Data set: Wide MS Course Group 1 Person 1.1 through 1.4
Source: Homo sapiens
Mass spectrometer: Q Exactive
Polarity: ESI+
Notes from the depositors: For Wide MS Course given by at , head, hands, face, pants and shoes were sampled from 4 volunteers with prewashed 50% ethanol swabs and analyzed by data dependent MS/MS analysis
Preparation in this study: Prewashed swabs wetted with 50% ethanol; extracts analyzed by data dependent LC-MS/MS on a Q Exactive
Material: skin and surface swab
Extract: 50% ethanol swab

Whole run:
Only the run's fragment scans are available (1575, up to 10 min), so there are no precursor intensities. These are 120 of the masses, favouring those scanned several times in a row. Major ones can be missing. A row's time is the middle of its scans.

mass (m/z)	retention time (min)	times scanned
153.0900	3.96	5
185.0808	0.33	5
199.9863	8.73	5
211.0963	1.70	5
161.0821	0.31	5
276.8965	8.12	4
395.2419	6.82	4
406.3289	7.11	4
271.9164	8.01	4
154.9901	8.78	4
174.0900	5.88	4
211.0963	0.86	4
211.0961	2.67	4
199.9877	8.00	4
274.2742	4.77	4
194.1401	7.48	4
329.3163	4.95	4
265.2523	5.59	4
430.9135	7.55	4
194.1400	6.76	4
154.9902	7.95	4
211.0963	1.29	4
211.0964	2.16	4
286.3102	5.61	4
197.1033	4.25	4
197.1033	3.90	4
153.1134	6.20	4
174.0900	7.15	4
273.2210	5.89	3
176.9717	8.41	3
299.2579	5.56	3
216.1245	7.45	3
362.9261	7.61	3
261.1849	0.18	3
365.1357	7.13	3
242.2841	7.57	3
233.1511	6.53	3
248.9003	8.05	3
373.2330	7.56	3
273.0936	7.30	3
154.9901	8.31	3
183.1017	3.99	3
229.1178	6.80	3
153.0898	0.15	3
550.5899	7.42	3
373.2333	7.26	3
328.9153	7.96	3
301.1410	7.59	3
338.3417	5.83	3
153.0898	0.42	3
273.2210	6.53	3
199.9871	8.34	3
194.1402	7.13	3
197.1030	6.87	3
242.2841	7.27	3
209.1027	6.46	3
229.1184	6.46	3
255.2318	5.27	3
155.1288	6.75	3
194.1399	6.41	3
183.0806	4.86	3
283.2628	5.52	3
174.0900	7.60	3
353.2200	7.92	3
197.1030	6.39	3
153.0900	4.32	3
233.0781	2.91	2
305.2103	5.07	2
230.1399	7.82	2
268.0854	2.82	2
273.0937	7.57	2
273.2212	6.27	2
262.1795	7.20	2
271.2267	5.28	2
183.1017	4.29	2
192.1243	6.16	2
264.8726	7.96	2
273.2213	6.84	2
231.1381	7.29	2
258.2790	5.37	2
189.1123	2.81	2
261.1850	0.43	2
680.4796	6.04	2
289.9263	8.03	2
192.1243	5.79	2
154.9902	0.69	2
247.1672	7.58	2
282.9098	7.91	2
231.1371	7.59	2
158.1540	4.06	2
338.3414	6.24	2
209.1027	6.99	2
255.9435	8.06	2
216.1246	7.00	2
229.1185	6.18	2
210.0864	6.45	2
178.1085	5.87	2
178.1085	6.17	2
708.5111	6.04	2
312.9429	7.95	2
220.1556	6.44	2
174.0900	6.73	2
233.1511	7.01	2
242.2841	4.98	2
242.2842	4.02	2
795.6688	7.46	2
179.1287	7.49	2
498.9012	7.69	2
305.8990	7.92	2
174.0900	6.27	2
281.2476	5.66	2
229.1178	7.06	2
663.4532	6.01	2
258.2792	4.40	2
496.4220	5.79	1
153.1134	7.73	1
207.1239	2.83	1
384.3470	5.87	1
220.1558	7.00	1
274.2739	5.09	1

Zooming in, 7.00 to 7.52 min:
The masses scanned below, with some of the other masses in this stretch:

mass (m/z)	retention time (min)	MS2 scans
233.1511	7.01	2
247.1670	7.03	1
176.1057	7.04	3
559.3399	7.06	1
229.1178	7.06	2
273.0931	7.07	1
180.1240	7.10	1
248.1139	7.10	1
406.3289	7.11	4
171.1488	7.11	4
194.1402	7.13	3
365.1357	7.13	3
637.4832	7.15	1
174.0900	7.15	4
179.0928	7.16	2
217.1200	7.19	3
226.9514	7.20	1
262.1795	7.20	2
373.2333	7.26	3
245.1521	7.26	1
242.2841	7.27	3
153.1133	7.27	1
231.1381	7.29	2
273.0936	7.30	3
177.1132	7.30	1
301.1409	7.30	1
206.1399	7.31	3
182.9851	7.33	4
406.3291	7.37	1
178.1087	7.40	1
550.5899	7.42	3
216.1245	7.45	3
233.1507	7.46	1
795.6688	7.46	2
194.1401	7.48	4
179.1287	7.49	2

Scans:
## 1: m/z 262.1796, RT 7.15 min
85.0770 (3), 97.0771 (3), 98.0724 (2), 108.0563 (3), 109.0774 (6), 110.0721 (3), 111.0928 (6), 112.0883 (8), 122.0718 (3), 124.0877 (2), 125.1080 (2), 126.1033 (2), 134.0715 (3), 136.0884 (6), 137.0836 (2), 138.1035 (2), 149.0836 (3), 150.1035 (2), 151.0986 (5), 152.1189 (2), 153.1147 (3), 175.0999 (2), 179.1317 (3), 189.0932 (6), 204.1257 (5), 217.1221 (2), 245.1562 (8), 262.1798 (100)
Tentative composition C16H24NO2+.
Assigned peaks:
  108.0563 = C7H8O+•
  122.0718 = C8H10O+•
  136.0884 = C9H12O+•
  137.0836 = C8H11NO+•
  149.0836 = C9H11NO+•
  150.1035 = C10H14O+•
  151.0986 = C9H13NO+•
  175.0999 = C11H13NO+•
  217.1221 = C14H17O2+ (C2H7N lost)
  262.1798 = C16H24NO2+ precursor

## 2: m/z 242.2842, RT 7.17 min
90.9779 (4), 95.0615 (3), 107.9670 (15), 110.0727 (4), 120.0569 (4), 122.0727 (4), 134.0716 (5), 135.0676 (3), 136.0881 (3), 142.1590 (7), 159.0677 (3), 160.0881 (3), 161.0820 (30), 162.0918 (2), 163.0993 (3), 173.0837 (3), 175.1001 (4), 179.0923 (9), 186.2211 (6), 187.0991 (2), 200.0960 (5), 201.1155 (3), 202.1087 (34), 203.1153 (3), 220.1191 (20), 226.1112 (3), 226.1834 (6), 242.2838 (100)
Tentative composition C16H36N+.

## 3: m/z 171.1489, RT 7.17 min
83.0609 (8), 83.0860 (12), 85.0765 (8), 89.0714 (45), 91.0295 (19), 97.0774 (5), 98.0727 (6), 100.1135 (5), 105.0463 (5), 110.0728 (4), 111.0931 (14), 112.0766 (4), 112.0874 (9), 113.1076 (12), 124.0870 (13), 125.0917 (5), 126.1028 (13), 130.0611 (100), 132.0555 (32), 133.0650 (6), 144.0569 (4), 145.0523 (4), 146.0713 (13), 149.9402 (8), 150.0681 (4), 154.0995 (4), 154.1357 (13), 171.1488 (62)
Tentative composition C9H19N2O+. A better scan would help confirm this.

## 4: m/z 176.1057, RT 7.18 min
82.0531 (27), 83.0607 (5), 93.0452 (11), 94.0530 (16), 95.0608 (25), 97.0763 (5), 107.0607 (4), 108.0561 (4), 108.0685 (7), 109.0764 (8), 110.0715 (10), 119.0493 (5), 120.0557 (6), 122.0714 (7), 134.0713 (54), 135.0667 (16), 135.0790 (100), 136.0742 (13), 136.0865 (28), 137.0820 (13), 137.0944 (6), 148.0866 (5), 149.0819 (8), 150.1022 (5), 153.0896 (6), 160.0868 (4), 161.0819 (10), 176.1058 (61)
By mass alone: 136.0865 C7H10N3+, 135.0667 C6H7N4+, 134.0713 C7H8N3+, 122.0714 C6H8N3+, 120.0557 C6H6N3+, 110.0715 C5H8N3+, 109.0764 C6H9N2+. Formula: undetermined. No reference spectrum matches.

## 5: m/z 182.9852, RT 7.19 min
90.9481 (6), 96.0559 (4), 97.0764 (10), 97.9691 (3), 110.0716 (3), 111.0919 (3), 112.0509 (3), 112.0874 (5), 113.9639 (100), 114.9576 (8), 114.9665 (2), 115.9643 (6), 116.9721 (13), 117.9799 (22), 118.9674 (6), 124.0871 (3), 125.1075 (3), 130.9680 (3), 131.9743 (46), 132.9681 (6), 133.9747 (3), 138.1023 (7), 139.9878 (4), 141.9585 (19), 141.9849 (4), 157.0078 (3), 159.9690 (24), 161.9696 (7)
Likely inorganic or metal-containing ion.

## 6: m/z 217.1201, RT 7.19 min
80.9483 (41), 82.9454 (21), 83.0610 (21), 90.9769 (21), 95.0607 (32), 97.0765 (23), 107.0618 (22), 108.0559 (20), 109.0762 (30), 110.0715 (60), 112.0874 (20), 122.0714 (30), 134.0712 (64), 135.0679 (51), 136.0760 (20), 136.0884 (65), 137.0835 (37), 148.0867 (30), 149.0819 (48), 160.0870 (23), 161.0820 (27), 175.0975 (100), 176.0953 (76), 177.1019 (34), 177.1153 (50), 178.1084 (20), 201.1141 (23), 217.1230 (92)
By mass alone: 160.0870 C9H10N3+, 148.0867 C8H10N3+, 134.0712 C7H8N3+, 122.0714 C6H8N3+, 110.0715 C5H8N3+, 109.0762 C6H9N2+, 108.0559 C5H6N3+, 97.0765 C5H9N2+, 95.0607 C5H7N2+, 83.0610 C4H7N2+. Commonly read as 110.0715 (histidine immonium), though other structures fit. Formula: undetermined. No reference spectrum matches.

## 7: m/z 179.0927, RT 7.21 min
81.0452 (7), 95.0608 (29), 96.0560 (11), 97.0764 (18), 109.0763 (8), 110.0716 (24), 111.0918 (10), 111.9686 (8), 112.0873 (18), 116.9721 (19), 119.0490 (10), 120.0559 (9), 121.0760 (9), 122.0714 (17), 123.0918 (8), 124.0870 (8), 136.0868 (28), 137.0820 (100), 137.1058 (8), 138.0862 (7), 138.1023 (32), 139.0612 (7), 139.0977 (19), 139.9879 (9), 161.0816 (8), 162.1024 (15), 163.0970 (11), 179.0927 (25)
Likely formula C8H10N4O ([M+H]+, ion C8H11N4O+).
Assigned peaks:
  81.0452 = C4H5N2+ (C4H6N2O lost)
  95.0608 = C5H7N2+ (C3H4N2O lost)
  96.0560 = C4H6N3+ (C4H5NO lost)
  97.0764 = C5H9N2+ (C3H2N2O lost)
  109.0763 = C6H9N2+ (C2H2N2O lost)
  110.0716 = C5H8N3+ (C3H3NO lost)
  111.0918 = C6H11N2+ (C2N2O lost)
  112.0873 = C5H10N3+ (C3HNO lost)
  120.0559 = C6H6N3+ (C2H5NO lost)
  121.0760 = C7H9N2+ (CH2N2O lost)
  122.0714 = C6H8N3+ (C2H3NO lost)
  123.0918 = C7H11N2+ (CN2O lost)
  124.0870 = C6H10N3+ (C2HNO lost)
  136.0868 = C7H10N3+ (HNCO lost)
  137.0820 = C6H9N4+ (C2H2O lost)
  139.0612 = C5H7N4O+ (C3H4 lost)
  161.0816 = C8H9N4+ (H2O lost)
  179.0927 = C8H11N4O+ precursor

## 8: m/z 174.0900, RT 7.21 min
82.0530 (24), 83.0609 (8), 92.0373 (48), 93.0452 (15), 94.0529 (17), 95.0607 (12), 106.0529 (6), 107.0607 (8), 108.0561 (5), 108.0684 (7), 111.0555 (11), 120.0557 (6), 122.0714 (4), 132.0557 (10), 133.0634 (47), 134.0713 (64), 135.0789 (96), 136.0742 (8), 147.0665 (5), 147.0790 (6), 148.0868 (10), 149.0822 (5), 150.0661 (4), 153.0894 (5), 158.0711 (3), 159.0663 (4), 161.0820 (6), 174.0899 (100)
By mass alone: 147.0665 C7H7N4+, 134.0713 C7H8N3+, 132.0557 C7H6N3+, 120.0557 C6H6N3+, 107.0607 C6H7N2+. Formula: undetermined. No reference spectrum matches.

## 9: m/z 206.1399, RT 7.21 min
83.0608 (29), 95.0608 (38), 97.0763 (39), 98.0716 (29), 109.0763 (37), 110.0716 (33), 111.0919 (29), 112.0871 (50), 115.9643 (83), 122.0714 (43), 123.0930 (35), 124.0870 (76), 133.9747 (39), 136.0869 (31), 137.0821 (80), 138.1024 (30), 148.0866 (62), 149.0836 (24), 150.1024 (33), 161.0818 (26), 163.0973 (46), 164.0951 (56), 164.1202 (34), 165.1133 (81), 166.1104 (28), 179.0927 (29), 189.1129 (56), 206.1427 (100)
Losses from the precursor: NH3 to 189.1129, C2H7N to 161.0818. By mass alone: 150.1024 C8H12N3+, 148.0866 C8H10N3+, 138.1024 C7H12N3+, 136.0869 C7H10N3+, 124.0870 C6H10N3+, 122.0714 C6H8N3+, 112.0871 C5H10N3+, 111.0919 C6H11N2+, 110.0716 C5H8N3+, 109.0763 C6H9N2+, 97.0763 C5H9N2+, 95.0608 C5H7N2+, 83.0608 C4H7N2+. Commonly read as 110.0716 (histidine immonium), though other structures fit. Formula: undetermined. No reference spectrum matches.

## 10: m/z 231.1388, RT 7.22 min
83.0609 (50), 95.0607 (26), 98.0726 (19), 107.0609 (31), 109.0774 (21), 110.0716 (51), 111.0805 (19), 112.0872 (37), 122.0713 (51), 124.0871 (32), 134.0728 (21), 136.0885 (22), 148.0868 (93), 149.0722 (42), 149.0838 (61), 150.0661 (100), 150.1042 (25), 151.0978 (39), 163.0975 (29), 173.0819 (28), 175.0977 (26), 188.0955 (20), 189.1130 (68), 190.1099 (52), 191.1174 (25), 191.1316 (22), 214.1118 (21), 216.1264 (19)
Losses from the precursor: NH3 to 214.1118. By mass alone: 124.0871 C6H10N3+, 112.0872 C5H10N3+, 111.0805 C7H11O+, 95.0607 C5H7N2+, 83.0609 C4H7N2+. Formula: undetermined. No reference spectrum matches.

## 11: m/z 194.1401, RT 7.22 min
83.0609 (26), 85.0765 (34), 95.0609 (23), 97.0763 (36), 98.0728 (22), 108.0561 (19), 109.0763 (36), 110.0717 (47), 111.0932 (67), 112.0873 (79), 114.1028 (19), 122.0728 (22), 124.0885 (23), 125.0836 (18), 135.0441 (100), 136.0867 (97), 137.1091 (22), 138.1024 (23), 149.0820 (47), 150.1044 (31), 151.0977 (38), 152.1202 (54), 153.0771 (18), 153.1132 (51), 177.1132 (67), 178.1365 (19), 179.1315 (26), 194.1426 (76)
Losses from the precursor: NH3 to 177.1132, C2H7N to 149.0820. By mass alone: 153.1132 C7H13N4+, 138.1024 C7H12N3+, 136.0867 C7H10N3+, 114.1028 C5H12N3+, 109.0763 C6H9N2+, 97.0763 C5H9N2+, 95.0609 C5H7N2+, 85.0765 C4H9N2+, 83.0609 C4H7N2+. Formula: undetermined. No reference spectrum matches.

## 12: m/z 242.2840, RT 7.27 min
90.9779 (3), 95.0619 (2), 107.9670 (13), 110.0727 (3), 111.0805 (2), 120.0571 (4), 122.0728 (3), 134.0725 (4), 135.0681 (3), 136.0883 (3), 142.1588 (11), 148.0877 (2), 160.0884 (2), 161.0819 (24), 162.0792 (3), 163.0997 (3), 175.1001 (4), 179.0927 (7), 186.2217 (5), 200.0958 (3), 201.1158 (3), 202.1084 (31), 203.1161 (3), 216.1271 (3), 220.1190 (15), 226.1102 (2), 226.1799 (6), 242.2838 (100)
Tentative composition C16H36N+.

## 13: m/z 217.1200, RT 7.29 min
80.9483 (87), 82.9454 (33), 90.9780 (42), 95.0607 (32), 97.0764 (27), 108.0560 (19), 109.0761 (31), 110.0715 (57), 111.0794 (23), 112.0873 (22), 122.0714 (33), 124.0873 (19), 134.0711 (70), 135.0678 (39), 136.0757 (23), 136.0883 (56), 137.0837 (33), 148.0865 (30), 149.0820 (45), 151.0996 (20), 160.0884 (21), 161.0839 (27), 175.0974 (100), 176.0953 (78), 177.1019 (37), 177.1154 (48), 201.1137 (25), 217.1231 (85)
By mass alone: 148.0865 C8H10N3+, 134.0711 C7H8N3+, 122.0714 C6H8N3+, 110.0715 C5H8N3+, 109.0761 C6H9N2+, 97.0764 C5H9N2+, 95.0607 C5H7N2+. Commonly read as 110.0715 (histidine immonium), though other structures fit. Formula: undetermined. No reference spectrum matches.

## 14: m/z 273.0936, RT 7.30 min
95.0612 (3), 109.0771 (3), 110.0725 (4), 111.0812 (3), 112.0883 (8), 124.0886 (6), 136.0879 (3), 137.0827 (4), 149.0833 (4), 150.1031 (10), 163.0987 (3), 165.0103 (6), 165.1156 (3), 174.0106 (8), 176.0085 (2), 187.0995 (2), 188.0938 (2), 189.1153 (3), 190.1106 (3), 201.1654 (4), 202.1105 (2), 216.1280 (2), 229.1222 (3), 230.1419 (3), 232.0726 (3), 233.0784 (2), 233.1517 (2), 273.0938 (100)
By mass alone: 111.0812 C7H11O+. Formula: undetermined. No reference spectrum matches.

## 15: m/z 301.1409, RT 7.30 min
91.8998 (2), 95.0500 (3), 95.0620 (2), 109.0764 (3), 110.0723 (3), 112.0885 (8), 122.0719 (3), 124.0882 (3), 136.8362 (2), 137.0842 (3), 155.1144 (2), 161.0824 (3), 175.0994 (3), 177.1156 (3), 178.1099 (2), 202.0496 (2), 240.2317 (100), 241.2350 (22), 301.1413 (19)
Composition C16H22NaO4+; not identified further. This ion alone may not settle the call. Some main peaks are unassigned, so the spectrum may be mixed.

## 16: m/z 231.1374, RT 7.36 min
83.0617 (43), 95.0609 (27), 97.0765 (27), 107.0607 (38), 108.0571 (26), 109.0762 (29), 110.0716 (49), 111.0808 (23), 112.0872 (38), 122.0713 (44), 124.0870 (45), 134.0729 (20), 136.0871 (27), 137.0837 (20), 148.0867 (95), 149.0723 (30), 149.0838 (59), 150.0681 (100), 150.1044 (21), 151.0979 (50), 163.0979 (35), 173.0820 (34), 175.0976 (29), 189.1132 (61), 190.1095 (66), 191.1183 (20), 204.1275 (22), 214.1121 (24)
Losses from the precursor: NH3 to 214.1121, HCN to 204.1275. By mass alone: 163.0979 C8H11N4+, 136.0871 C7H10N3+, 124.0870 C6H10N3+, 112.0872 C5H10N3+, 111.0808 C7H11O+, 110.0716 C5H8N3+, 109.0762 C6H9N2+, 97.0765 C5H9N2+, 95.0609 C5H7N2+. Commonly read as 110.0716 (histidine immonium), though other structures fit. Formula: undetermined. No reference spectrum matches.

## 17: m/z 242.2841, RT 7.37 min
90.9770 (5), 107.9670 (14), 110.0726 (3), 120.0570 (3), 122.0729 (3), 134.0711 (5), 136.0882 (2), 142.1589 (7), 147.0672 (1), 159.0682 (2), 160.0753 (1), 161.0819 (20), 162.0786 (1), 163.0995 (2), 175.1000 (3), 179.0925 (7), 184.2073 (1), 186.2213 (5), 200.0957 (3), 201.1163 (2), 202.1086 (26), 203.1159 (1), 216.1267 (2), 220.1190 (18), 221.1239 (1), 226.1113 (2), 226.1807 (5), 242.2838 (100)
Tentative composition C16H36N+.

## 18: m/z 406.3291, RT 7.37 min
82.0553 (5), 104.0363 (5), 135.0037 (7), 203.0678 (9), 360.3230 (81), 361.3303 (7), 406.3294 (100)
Tentative composition C23H45NNaO3+. A better scan would help confirm this.
Assigned peaks:
  360.3230 = C22H43NNaO+ (CH2O2 lost)
  406.3294 = C23H45NNaO3+ precursor
Ranked candidates for C23H45NO3 [M+Na]+:
  Serinolamide A, CCCCCCCCCCCCCC=CCCC(=O)N(C)C(CO)COC: 19%
  11-(dodecanoylamino)undecanoic acid, CCCCCCCCCCCC(=O)NCCCCCCCCCCC(=O)O: 3%
  other: 78%

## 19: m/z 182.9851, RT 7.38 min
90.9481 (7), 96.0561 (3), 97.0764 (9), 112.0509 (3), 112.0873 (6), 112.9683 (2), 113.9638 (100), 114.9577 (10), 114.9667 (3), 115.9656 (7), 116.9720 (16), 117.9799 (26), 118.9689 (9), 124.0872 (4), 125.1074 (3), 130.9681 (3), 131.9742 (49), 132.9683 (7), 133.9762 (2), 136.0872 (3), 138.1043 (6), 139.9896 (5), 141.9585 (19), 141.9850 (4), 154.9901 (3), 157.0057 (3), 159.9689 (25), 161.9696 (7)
Likely inorganic or metal-containing ion.

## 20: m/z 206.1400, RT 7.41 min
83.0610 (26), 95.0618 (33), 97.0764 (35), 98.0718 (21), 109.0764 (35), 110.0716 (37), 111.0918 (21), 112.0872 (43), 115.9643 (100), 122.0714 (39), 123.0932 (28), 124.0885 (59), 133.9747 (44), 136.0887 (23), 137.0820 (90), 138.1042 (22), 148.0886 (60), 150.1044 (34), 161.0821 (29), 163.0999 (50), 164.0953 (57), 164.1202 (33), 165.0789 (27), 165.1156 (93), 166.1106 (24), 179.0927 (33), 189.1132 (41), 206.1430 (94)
Losses from the precursor: NH3 to 189.1132, C2H7N to 161.0821. By mass alone: 122.0714 C6H8N3+, 112.0872 C5H10N3+, 111.0918 C6H11N2+, 109.0764 C6H9N2+, 97.0764 C5H9N2+, 83.0610 C4H7N2+. Formula: undetermined. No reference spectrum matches.

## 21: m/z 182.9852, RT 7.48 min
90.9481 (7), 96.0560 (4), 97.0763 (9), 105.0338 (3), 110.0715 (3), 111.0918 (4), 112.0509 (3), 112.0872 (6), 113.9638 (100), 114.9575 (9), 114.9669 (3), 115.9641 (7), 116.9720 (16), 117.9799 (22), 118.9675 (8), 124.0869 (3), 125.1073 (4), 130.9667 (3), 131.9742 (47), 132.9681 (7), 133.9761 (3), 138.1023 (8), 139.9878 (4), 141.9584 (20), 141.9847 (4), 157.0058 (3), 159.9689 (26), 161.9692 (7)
Likely inorganic or metal-containing ion.

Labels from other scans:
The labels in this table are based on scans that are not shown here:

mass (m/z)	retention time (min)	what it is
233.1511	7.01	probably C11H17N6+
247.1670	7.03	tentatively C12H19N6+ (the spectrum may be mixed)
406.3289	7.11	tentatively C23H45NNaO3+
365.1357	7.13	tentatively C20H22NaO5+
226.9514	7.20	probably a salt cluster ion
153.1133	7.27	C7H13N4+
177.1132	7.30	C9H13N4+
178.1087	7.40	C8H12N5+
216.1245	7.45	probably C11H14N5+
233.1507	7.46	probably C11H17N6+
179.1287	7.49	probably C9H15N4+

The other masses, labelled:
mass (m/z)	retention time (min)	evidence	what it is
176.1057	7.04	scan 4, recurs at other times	not assigned (perhaps background, or a peak's tail)
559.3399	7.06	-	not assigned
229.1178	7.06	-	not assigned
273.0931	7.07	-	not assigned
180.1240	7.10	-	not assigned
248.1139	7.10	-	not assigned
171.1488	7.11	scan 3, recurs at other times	tentatively C9H19N2O+ (perhaps background, or a peak's tail)
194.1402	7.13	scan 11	not assigned
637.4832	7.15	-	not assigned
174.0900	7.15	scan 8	not assigned
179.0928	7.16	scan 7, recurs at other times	probably C8H10N4O [M+H]+ (perhaps background, or a peak's tail)
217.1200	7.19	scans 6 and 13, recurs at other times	not assigned (perhaps background, or a peak's tail)
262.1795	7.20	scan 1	tentatively C16H24NO2+
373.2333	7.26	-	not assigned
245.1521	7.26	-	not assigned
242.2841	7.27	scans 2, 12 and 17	tentatively C16H36N+
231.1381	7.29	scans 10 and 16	not assigned
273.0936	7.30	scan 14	not assigned
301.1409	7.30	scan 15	probably C16H22NaO4+ (the spectrum may be mixed)
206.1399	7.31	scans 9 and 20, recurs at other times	not assigned (perhaps background, or a peak's tail)
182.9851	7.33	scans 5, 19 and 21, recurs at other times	probably an inorganic or metal-containing ion (perhaps background, or a peak's tail)
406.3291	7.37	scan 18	tentatively C23H45NNaO3+
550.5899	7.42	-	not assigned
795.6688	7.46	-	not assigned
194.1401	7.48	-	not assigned